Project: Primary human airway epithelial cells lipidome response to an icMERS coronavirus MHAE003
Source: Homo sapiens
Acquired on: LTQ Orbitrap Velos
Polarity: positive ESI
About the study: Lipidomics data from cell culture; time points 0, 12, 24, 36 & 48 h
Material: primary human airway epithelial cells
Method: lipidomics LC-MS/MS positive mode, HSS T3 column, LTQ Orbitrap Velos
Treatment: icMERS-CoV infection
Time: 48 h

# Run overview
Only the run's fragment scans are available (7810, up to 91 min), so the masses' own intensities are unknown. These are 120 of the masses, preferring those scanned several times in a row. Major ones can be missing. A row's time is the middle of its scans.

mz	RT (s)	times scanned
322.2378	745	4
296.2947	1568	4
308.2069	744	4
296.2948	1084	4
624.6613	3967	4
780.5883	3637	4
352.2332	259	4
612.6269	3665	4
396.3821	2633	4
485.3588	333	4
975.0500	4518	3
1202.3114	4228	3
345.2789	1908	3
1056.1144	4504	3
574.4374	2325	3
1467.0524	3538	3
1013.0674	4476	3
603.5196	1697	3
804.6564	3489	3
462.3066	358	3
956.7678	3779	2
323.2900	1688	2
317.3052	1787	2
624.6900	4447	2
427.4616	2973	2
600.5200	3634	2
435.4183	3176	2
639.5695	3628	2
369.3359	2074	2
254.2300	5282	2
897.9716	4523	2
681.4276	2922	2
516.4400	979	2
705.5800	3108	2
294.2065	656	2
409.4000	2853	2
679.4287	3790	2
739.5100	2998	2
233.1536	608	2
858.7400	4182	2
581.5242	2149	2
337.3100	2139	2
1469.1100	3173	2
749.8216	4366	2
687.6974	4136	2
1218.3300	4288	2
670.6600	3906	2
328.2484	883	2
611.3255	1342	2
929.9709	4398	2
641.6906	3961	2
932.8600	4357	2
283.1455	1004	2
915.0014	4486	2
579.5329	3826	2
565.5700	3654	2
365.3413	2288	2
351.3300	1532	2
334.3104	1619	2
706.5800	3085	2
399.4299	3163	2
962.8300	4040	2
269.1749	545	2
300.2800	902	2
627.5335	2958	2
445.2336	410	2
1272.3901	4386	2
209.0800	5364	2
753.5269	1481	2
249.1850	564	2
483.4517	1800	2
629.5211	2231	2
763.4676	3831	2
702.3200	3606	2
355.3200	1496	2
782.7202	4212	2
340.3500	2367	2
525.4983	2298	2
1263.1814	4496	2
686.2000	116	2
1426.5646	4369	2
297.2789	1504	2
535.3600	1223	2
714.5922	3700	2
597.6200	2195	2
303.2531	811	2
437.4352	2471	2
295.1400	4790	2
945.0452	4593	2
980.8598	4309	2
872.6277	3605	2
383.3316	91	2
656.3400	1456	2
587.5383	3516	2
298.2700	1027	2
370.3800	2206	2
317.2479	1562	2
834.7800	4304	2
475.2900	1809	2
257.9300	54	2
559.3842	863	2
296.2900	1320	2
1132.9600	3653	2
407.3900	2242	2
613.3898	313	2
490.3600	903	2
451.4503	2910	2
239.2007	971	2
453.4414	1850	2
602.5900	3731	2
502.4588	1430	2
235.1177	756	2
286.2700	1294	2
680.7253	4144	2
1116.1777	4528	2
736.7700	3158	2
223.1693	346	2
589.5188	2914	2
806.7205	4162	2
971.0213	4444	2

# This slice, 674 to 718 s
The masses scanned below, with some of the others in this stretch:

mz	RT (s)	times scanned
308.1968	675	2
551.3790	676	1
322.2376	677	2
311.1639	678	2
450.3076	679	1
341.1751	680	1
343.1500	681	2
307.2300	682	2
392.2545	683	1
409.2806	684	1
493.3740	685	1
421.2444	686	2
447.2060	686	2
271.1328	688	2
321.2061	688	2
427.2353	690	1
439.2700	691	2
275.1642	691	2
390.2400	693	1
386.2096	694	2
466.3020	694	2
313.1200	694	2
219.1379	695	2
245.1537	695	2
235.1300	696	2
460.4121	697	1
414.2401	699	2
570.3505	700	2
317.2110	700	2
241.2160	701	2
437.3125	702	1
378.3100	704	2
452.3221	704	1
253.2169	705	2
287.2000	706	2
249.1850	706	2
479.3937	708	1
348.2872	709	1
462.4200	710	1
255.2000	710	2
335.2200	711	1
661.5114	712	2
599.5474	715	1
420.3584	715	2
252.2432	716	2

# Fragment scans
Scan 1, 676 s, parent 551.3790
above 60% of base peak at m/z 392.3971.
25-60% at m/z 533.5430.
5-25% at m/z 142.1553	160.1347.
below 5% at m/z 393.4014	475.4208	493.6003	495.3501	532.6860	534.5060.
Best ion formula, uncertain: C29H51N4O6+. This ion alone may not settle the call.

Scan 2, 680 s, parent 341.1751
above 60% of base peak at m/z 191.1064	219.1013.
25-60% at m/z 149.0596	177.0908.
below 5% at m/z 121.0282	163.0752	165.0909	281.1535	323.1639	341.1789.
Ion formula C21H25O4+; adduct and structure open. (p = 1.00). Class: Organooxygen compounds.
Fragment ions: 323.1639 = C21H23O3+ (loss of H2O); 219.1013 = C13H15O3+ (loss of C8H10O); 191.1064 = C12H15O2+ (loss of C9H10O2); 177.0908 = C11H13O2+ (loss of C10H12O2); 149.0596 = C9H9O2+ (loss of C12H16O2)

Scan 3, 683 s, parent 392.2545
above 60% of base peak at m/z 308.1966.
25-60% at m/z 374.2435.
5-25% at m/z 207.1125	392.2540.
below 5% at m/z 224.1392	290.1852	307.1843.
Ion C21H34N3O4+, likely [M+H]+ of C21H33N3O4; structure open. (p = 0.99).
Possible structures for C21H33N3O4 [M+H]+ (probability): 0.04 CC(C)(C)C(=O)Nc1cc(NC(=O)C(C)(C)C)c(O)c(NC(=O)C(C)(C)C)c1 (in silico); 0.04 CC(C)CC(=O)Nc1cc(NC(=O)CC(C)C)c(O)c(NC(=O)CC(C)C)c1 (in silico); 0.03 CCCCC(=O)Nc1cc(NC(=O)CCCC)c(O)c(NC(=O)CCCC)c1 (in silico); 0.89 something else
Fragment ions: 392.2540 = precursor; 374.2435 = C21H32N3O3+ (loss of H2O); 308.1966 = C16H26N3O3+ (loss of C5H8O); 207.1125 = C11H15N2O2+ (loss of C10H19NO2)

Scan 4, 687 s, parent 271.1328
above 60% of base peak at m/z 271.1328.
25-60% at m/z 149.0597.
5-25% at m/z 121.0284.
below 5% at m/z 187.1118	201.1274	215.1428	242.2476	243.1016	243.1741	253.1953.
Likely bis(4-ethoxyphenyl)methanone, CCOc1ccc(C(=O)c2ccc(OCC)cc2)cc1 (C17H18O3, [M+H]+). (p = 0.75).
Possible structures for C17H18O3 [M+H]+ (probability): 0.75 bis(4-ethoxyphenyl)methanone, CCOc1ccc(C(=O)c2ccc(OCC)cc2)cc1; 0.03 bis(3-ethyl-4-hydroxyphenyl)methanone, CCc1cc(C(=O)c2ccc(O)c(CC)c2)ccc1O; 0.22 something else
Fragment ions: 271.1328 = precursor; 243.1016 = C15H15O3+ (loss of C2H4); 149.0597 = C9H9O2+ (*C(=O)c1ccc(OCC)cc1); 121.0284 = C7H5O2+ (loss of C10H14O)

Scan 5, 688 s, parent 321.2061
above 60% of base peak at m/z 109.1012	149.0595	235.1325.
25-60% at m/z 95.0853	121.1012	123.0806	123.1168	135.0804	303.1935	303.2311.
Best ion formula, uncertain: C19H29O4+. (p = 0.81).
Fragment ions: 303.1935 = C19H27O3+ (loss of H2O); 235.1325 = C14H19O3+ (loss of C5H10O); 149.0595 = C9H9O2+ (loss of C10H20O2); 135.0804 = C9H11O+ (loss of C10H18O3); 123.1168 = C9H15+ (loss of C10H14O4); 123.0806 = C8H11O+ (loss of C11H18O3); 121.1012 = C9H13+; 109.1012 = C8H13+; 95.0853 = C7H11+

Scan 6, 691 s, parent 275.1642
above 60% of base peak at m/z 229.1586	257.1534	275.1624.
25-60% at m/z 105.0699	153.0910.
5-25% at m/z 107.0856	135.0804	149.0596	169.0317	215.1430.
Ion formula C17H23O3+; adduct and structure open. (p = 0.98).
Fragment ions: 275.1624 = precursor; 257.1534 = C17H21O2+ (loss of H2O); 229.1586 = C16H21O+ (loss of CH2O2); 215.1430 = C15H19O+ (loss of C2H4O2); 153.0910 = C9H13O2+ (loss of C8H10O); 149.0596 = C9H9O2+ (loss of C8H14O); 135.0804 = C9H11O+ (loss of C8H12O2); 107.0856 = C8H11+ (loss of C9H12O3); 105.0699 = C8H9+ (loss of C9H14O3)

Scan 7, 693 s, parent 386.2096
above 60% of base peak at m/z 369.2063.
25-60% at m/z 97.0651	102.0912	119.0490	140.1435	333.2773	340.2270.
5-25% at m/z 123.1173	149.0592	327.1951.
Fragments with one fitting formula: 140.1435 C9H18N+, 123.1173 C9H15+. Formula candidates: C18H32N3O4S+ 0.12. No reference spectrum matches.

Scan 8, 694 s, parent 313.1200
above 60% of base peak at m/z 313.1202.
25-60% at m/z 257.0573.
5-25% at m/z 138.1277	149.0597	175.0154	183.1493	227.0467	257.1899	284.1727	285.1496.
Best ion formula, uncertain: C17H22KO3+. This ion alone may not settle the call. (p = 0.80).
Fragment ions: 313.1202 = precursor; 257.0573 = C13H14KO3+ (loss of C4H8); 227.0467 = C12H12KO2+ (loss of C5H10O); 175.0154 = C8H8KO2+ (loss of C9H14O); 149.0597 = C9H9O2+ (loss of C8H13KO)

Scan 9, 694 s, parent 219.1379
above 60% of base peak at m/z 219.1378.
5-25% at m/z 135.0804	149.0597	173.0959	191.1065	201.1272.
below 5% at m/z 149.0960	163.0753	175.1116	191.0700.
Ion formula C14H19O2+; adduct and structure open. (p = 0.92).
Fragment ions: 219.1378 = precursor; 201.1272 = C14H17O+ (loss of H2O); 191.1065 = C12H15O2+ (loss of C2H4); 175.1116 = C12H15O+ (loss of C2H4O); 173.0959 = C12H13O+ (loss of C2H6O); 163.0753 = C10H11O2+ (loss of C4H8); 149.0960 = C10H13O+ (loss of C4H6O); 149.0597 = C9H9O2+ (loss of C5H10); 135.0804 = C9H11O+ (loss of C5H8O)

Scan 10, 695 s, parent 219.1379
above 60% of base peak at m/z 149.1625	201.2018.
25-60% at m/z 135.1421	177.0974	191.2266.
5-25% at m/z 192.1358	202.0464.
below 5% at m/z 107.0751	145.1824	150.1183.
Best ion formula, uncertain: C14H19O2+. This scan alone may not settle the call. Some main peaks are unassigned, so the spectrum may be mixed.

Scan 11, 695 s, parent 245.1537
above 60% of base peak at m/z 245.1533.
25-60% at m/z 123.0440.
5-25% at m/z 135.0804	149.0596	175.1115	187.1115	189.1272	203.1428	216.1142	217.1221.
Ion formula C16H21O2+; adduct and structure open. (p = 0.93).
Fragment ions: 245.1533 = precursor; 217.1221 = C14H17O2+ (loss of C2H4); 216.1142 = C14H16O2+•; 203.1428 = C14H19O+ (loss of C2H2O); 189.1272 = C13H17O+ (loss of C3H4O); 187.1115 = C13H15O+ (loss of C3H6O); 175.1115 = C12H15O+ (loss of C4H6O); 149.0596 = C9H9O2+ (loss of C7H12); 135.0804 = C9H11O+ (loss of C7H10O); 123.0440 = C7H7O2+ (loss of C9H14)

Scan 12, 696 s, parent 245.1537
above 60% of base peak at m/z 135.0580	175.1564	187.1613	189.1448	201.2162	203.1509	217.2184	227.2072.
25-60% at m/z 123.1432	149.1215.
Ion formula C16H21O2+; adduct and structure open. This scan alone may not settle the call. Some main peaks are unassigned, so the spectrum may be mixed.

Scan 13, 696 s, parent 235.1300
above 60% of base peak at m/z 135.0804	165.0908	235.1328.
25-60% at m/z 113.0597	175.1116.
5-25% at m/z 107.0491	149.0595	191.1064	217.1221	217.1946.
Ion C14H19O3+, likely [M+H]+ of C14H18O3; structure open. (p = 0.84).
Fragment ions: 235.1328 = precursor; 217.1221 = C14H17O2+ (loss of H2O); 191.1064 = C12H15O2+ (loss of C2H4O); 175.1116 = C12H15O+ (loss of C2H4O2); 165.0908 = C10H13O2+ (loss of C4H6O); 149.0595 = C9H9O2+ (loss of C5H10O); 135.0804 = C9H11O+ (loss of C5H8O2); 113.0597 = C6H9O2+ (loss of C8H10O); 107.0491 = C7H7O+ (loss of C7H12O2)

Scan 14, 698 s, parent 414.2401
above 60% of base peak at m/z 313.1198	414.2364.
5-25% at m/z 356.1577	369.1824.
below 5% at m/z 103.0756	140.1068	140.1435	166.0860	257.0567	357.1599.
Losses from the precursor: C2H7N to 369.1824. Formula candidates: C21H37NO5P+ 0.22. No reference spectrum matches.

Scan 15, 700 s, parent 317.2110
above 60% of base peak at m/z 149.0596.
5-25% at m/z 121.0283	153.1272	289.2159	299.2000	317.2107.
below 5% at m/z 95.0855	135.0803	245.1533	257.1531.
Ion formula C20H29O3+; adduct and structure open. (p = 0.99).
Fragment ions: 317.2107 = precursor; 299.2000 = C20H27O2+ (loss of H2O); 289.2159 = C19H29O2+ (loss of CO); 257.1531 = C17H21O2+ (loss of C3H8O); 245.1533 = C16H21O2+ (loss of C4H8O); 153.1272 = C10H17O+ (loss of C10H12O2); 149.0596 = C9H9O2+ (loss of C11H20O); 135.0803 = C9H11O+ (loss of C11H18O2); 121.0283 = C7H5O2+ (loss of C13H24O)

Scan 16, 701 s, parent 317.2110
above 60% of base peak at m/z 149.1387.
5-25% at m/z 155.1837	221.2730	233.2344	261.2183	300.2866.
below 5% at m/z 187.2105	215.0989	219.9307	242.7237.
Ion formula C20H29O3+; adduct and structure open. This scan alone may not settle the call.

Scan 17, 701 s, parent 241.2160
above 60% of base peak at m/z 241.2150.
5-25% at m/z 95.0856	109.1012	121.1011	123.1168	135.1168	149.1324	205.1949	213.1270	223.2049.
Ion C15H29O2+, likely [M+H]+ of C15H28O2; structure open. (p = 0.71).
Fragment ions: 241.2150 = precursor; 223.2049 = C15H27O+ (loss of H2O); 205.1949 = C15H25+ (loss of 2 H2O); 123.1168 = C9H15+ (loss of C6H14O2); 121.1011 = C9H13+; 109.1012 = C8H13+ (loss of C7H16O2); 95.0856 = C7H11+ (loss of C8H18O2)

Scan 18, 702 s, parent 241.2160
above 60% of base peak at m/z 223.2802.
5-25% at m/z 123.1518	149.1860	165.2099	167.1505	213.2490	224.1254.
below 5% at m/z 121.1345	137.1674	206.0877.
Best ion formula, uncertain: C15H29O2+. This scan alone may not settle the call. Some main peaks are unassigned, so the spectrum may be mixed.

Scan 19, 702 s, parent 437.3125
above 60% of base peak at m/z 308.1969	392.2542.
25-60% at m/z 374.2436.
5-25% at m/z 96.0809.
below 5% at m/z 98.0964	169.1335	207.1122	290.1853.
Best ion formula, uncertain: C23H41N4O4+. (p = 0.54).
Fragment ions: 392.2542 = C21H34N3O4+ (loss of C2H7N); 374.2436 = C21H32N3O3+; 308.1969 = C16H26N3O3+ (loss of C7H15NO); 96.0809 = C6H10N+

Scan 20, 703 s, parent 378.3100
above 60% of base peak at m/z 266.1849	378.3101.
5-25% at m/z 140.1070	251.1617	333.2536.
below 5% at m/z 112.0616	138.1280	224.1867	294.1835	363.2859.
Losses from the precursor: C2H7N to 333.2536. Formula candidates: C22H40N3O2+ 0.58. If right, neutral C22H39N3O2, [M+H]+. Assuming C22H40N3O2+: fragments: 333.2536 C20H33N2O2+, 266.1849 C14H24N3O2+, 140.1070 C8H14NO+. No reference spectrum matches.

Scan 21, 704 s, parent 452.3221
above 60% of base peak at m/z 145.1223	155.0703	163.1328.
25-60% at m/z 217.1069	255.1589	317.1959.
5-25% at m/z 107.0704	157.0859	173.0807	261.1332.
Likely Bis[2-(2-butoxyethoxy)ethyl] hexandioate, CCCCOCCOCCOC(=O)CCCCC(=O)OCCOCCOCCCC (C22H42O8, [M+NH4]+). (p = 0.72).
Possible structures for C22H42O8 [M+NH4]+ (probability): 0.72 Bis[2-(2-butoxyethoxy)ethyl] hexandioate, CCCCOCCOCCOC(=O)CCCCC(=O)OCCOCCOCCCC; 0.07 bis[2-[2-(2-methylpropoxy)ethoxy]ethyl] hexanedioate, CC(C)COCCOCCOC(=O)CCCCC(=O)OCCOCCOCC(C)C; 0.03 bis[2-(2-butoxyethoxy)ethyl] 3-methylpentanedioate, CCCCOCCOCCOC(=O)CC(C)CC(=O)OCCOCCOCCCC; 0.18 something else
Fragment ions: 217.1069 = C10H17O5+; 173.0807 = C8H13O4+; 163.1328 = C8H19O3+ (*OCCOCCOCCCC); 157.0859 = C8H13O3+; 155.0703 = C8H11O3+; 145.1223 = C8H17O2+ (*CCOCCOCCCC); 107.0704 = C4H11O3+

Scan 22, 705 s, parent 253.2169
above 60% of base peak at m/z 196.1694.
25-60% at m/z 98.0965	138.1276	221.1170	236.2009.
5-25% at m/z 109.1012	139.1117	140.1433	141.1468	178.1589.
Best ion formula, uncertain: C16H29O2+. The call may need more than this one scan.

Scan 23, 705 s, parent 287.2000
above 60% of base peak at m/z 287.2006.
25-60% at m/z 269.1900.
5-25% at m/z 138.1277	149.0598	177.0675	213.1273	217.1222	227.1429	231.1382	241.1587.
Ion C19H27O2+, likely [M+H]+ of C19H26O2; structure open. (p = 0.92).
Fragment ions: 287.2006 = precursor; 269.1900 = C19H25O+ (loss of H2O); 241.1587 = C17H21O+ (loss of C2H6O); 231.1382 = C15H19O2+ (loss of C4H8); 227.1429 = C16H19O+ (loss of C3H8O); 217.1222 = C14H17O2+ (loss of C5H10); 213.1273 = C15H17O+ (loss of C4H10O); 149.0598 = C9H9O2+ (loss of C10H18)

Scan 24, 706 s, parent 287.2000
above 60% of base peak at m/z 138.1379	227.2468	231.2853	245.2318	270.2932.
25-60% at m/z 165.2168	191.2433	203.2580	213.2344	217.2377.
Ion formula C19H27O2+; adduct and structure open. This scan alone may not settle the call. Some main peaks are unassigned, so the spectrum may be mixed.

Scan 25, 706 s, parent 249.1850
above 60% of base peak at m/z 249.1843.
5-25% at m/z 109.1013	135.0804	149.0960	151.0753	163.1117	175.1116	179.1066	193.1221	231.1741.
Ion C16H25O2+, likely [M+H]+ of C16H24O2; structure open. (p = 0.97).
Fragment ions: 249.1843 = precursor; 231.1741 = C16H23O+ (loss of H2O); 193.1221 = C12H17O2+ (loss of C4H8); 179.1066 = C11H15O2+ (loss of C5H10); 175.1116 = C12H15O+ (loss of C4H10O); 163.1117 = C11H15O+ (loss of C5H10O); 151.0753 = C9H11O2+ (loss of C7H14); 149.0960 = C10H13O+ (loss of C6H12O); 135.0804 = C9H11O+ (loss of C7H14O); 109.1013 = C8H13+ (loss of C8H12O2)

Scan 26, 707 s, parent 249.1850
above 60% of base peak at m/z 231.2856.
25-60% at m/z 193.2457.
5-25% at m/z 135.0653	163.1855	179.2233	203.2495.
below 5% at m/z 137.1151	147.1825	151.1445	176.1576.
Ion formula C16H25O2+; adduct and structure open. This scan alone may not settle the call. Some main peaks are unassigned, so the spectrum may be mixed.

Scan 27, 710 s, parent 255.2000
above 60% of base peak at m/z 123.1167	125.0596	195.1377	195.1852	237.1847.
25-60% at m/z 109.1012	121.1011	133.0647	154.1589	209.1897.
No formula scored well. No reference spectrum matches.

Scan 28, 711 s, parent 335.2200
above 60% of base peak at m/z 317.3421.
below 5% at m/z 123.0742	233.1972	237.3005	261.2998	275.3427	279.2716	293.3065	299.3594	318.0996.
Best ion formula, uncertain: C20H31O4+. This scan alone may not settle the call. Some main peaks are unassigned, so the spectrum may be mixed.

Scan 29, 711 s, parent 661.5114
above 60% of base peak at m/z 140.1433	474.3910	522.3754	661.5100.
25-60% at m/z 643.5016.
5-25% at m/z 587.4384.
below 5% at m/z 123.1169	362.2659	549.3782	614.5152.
Reads as inorganic or metal-containing ion. This scan alone may not settle the call. (p = 0.78)

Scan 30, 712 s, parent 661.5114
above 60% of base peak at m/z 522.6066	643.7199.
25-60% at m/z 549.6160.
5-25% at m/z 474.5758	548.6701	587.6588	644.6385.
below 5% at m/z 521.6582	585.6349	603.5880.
Reads as inorganic or metal-containing ion. This scan alone may not settle the call. (p = 0.78)

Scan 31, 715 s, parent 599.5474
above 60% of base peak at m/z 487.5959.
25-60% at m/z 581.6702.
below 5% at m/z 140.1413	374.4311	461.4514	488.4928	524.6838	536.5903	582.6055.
Best ion formula, uncertain: C35H67N8+. This scan alone may not settle the call. Some main peaks are unassigned, so the spectrum may be mixed.

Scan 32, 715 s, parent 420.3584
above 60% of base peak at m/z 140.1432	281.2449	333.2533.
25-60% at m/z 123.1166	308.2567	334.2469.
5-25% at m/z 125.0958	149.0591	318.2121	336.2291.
Fragments with one fitting formula: 140.1432 C9H18N+, 123.1166 C9H15+. Formula candidates: C25H46N3O2+ 0.35. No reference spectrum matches.

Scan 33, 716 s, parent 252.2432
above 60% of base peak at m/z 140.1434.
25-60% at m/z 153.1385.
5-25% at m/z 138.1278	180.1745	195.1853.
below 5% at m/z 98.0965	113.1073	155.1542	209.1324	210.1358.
Ion C15H30N3+, likely [M+H]+ of C15H29N3; structure open. (p = 0.98).
Fragment ions: 195.1853 = C12H23N2+ (loss of C3H7N); 180.1745 = C12H22N+ (loss of C3H8N2); 155.1542 = C9H19N2+ (loss of C6H11N); 153.1385 = C9H17N2+ (loss of C6H13N); 140.1434 = C9H18N+ (loss of C6H12N2); 138.1278 = C9H16N+ (loss of C6H14N2); 98.0965 = C6H12N+ (loss of C9H18N2)

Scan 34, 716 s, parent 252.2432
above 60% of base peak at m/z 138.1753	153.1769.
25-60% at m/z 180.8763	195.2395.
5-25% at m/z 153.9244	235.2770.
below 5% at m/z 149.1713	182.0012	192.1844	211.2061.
Ion formula C15H30N3+; adduct and structure open. This scan alone may not settle the call. Some main peaks are unassigned, so the spectrum may be mixed.

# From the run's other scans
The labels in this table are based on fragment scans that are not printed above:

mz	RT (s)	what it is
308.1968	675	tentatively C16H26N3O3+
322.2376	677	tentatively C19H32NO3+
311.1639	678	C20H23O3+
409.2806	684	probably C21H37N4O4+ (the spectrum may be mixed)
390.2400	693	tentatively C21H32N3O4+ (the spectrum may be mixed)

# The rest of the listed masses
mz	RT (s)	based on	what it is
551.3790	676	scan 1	tentatively C29H51N4O6+
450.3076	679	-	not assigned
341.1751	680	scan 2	C21H25O4+
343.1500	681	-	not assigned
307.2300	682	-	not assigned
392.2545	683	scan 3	probably C21H33N3O4 [M+H]+
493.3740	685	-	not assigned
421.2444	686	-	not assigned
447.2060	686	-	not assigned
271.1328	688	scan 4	likely bis(4-ethoxyphenyl)methanone, C17H18O3 [M+H]+
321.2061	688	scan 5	tentatively C19H29O4+
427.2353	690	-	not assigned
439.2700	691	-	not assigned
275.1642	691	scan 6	C17H23O3+
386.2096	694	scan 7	not assigned
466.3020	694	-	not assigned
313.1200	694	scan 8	tentatively C17H22KO3+
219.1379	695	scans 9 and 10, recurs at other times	C14H19O2+ (perhaps background, or a peak's tail)
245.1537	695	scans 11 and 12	C16H21O2+
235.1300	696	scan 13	probably C14H18O3 [M+H]+
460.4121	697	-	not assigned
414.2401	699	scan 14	not assigned
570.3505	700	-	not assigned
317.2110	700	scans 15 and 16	C20H29O3+
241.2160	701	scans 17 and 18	probably C15H28O2 [M+H]+
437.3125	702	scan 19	tentatively C23H41N4O4+
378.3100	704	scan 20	not assigned
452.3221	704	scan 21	likely Bis[2-(2-butoxyethoxy)ethyl] hexandioate, C22H42O8 [M+NH4]+, usually a lab contaminant
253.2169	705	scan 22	tentatively C16H29O2+
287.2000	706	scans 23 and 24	probably C19H26O2 [M+H]+
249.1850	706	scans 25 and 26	probably C16H24O2 [M+H]+
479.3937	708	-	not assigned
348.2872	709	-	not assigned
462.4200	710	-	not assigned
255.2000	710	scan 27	not assigned
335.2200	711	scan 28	tentatively C20H31O4+ (the spectrum may be mixed)
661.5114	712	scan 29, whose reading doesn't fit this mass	not assigned
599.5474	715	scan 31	tentatively C35H67N8+ (the spectrum may be mixed)
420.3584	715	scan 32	not assigned
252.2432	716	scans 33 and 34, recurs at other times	probably C15H29N3 [M+H]+ (perhaps background, or a peak's tail)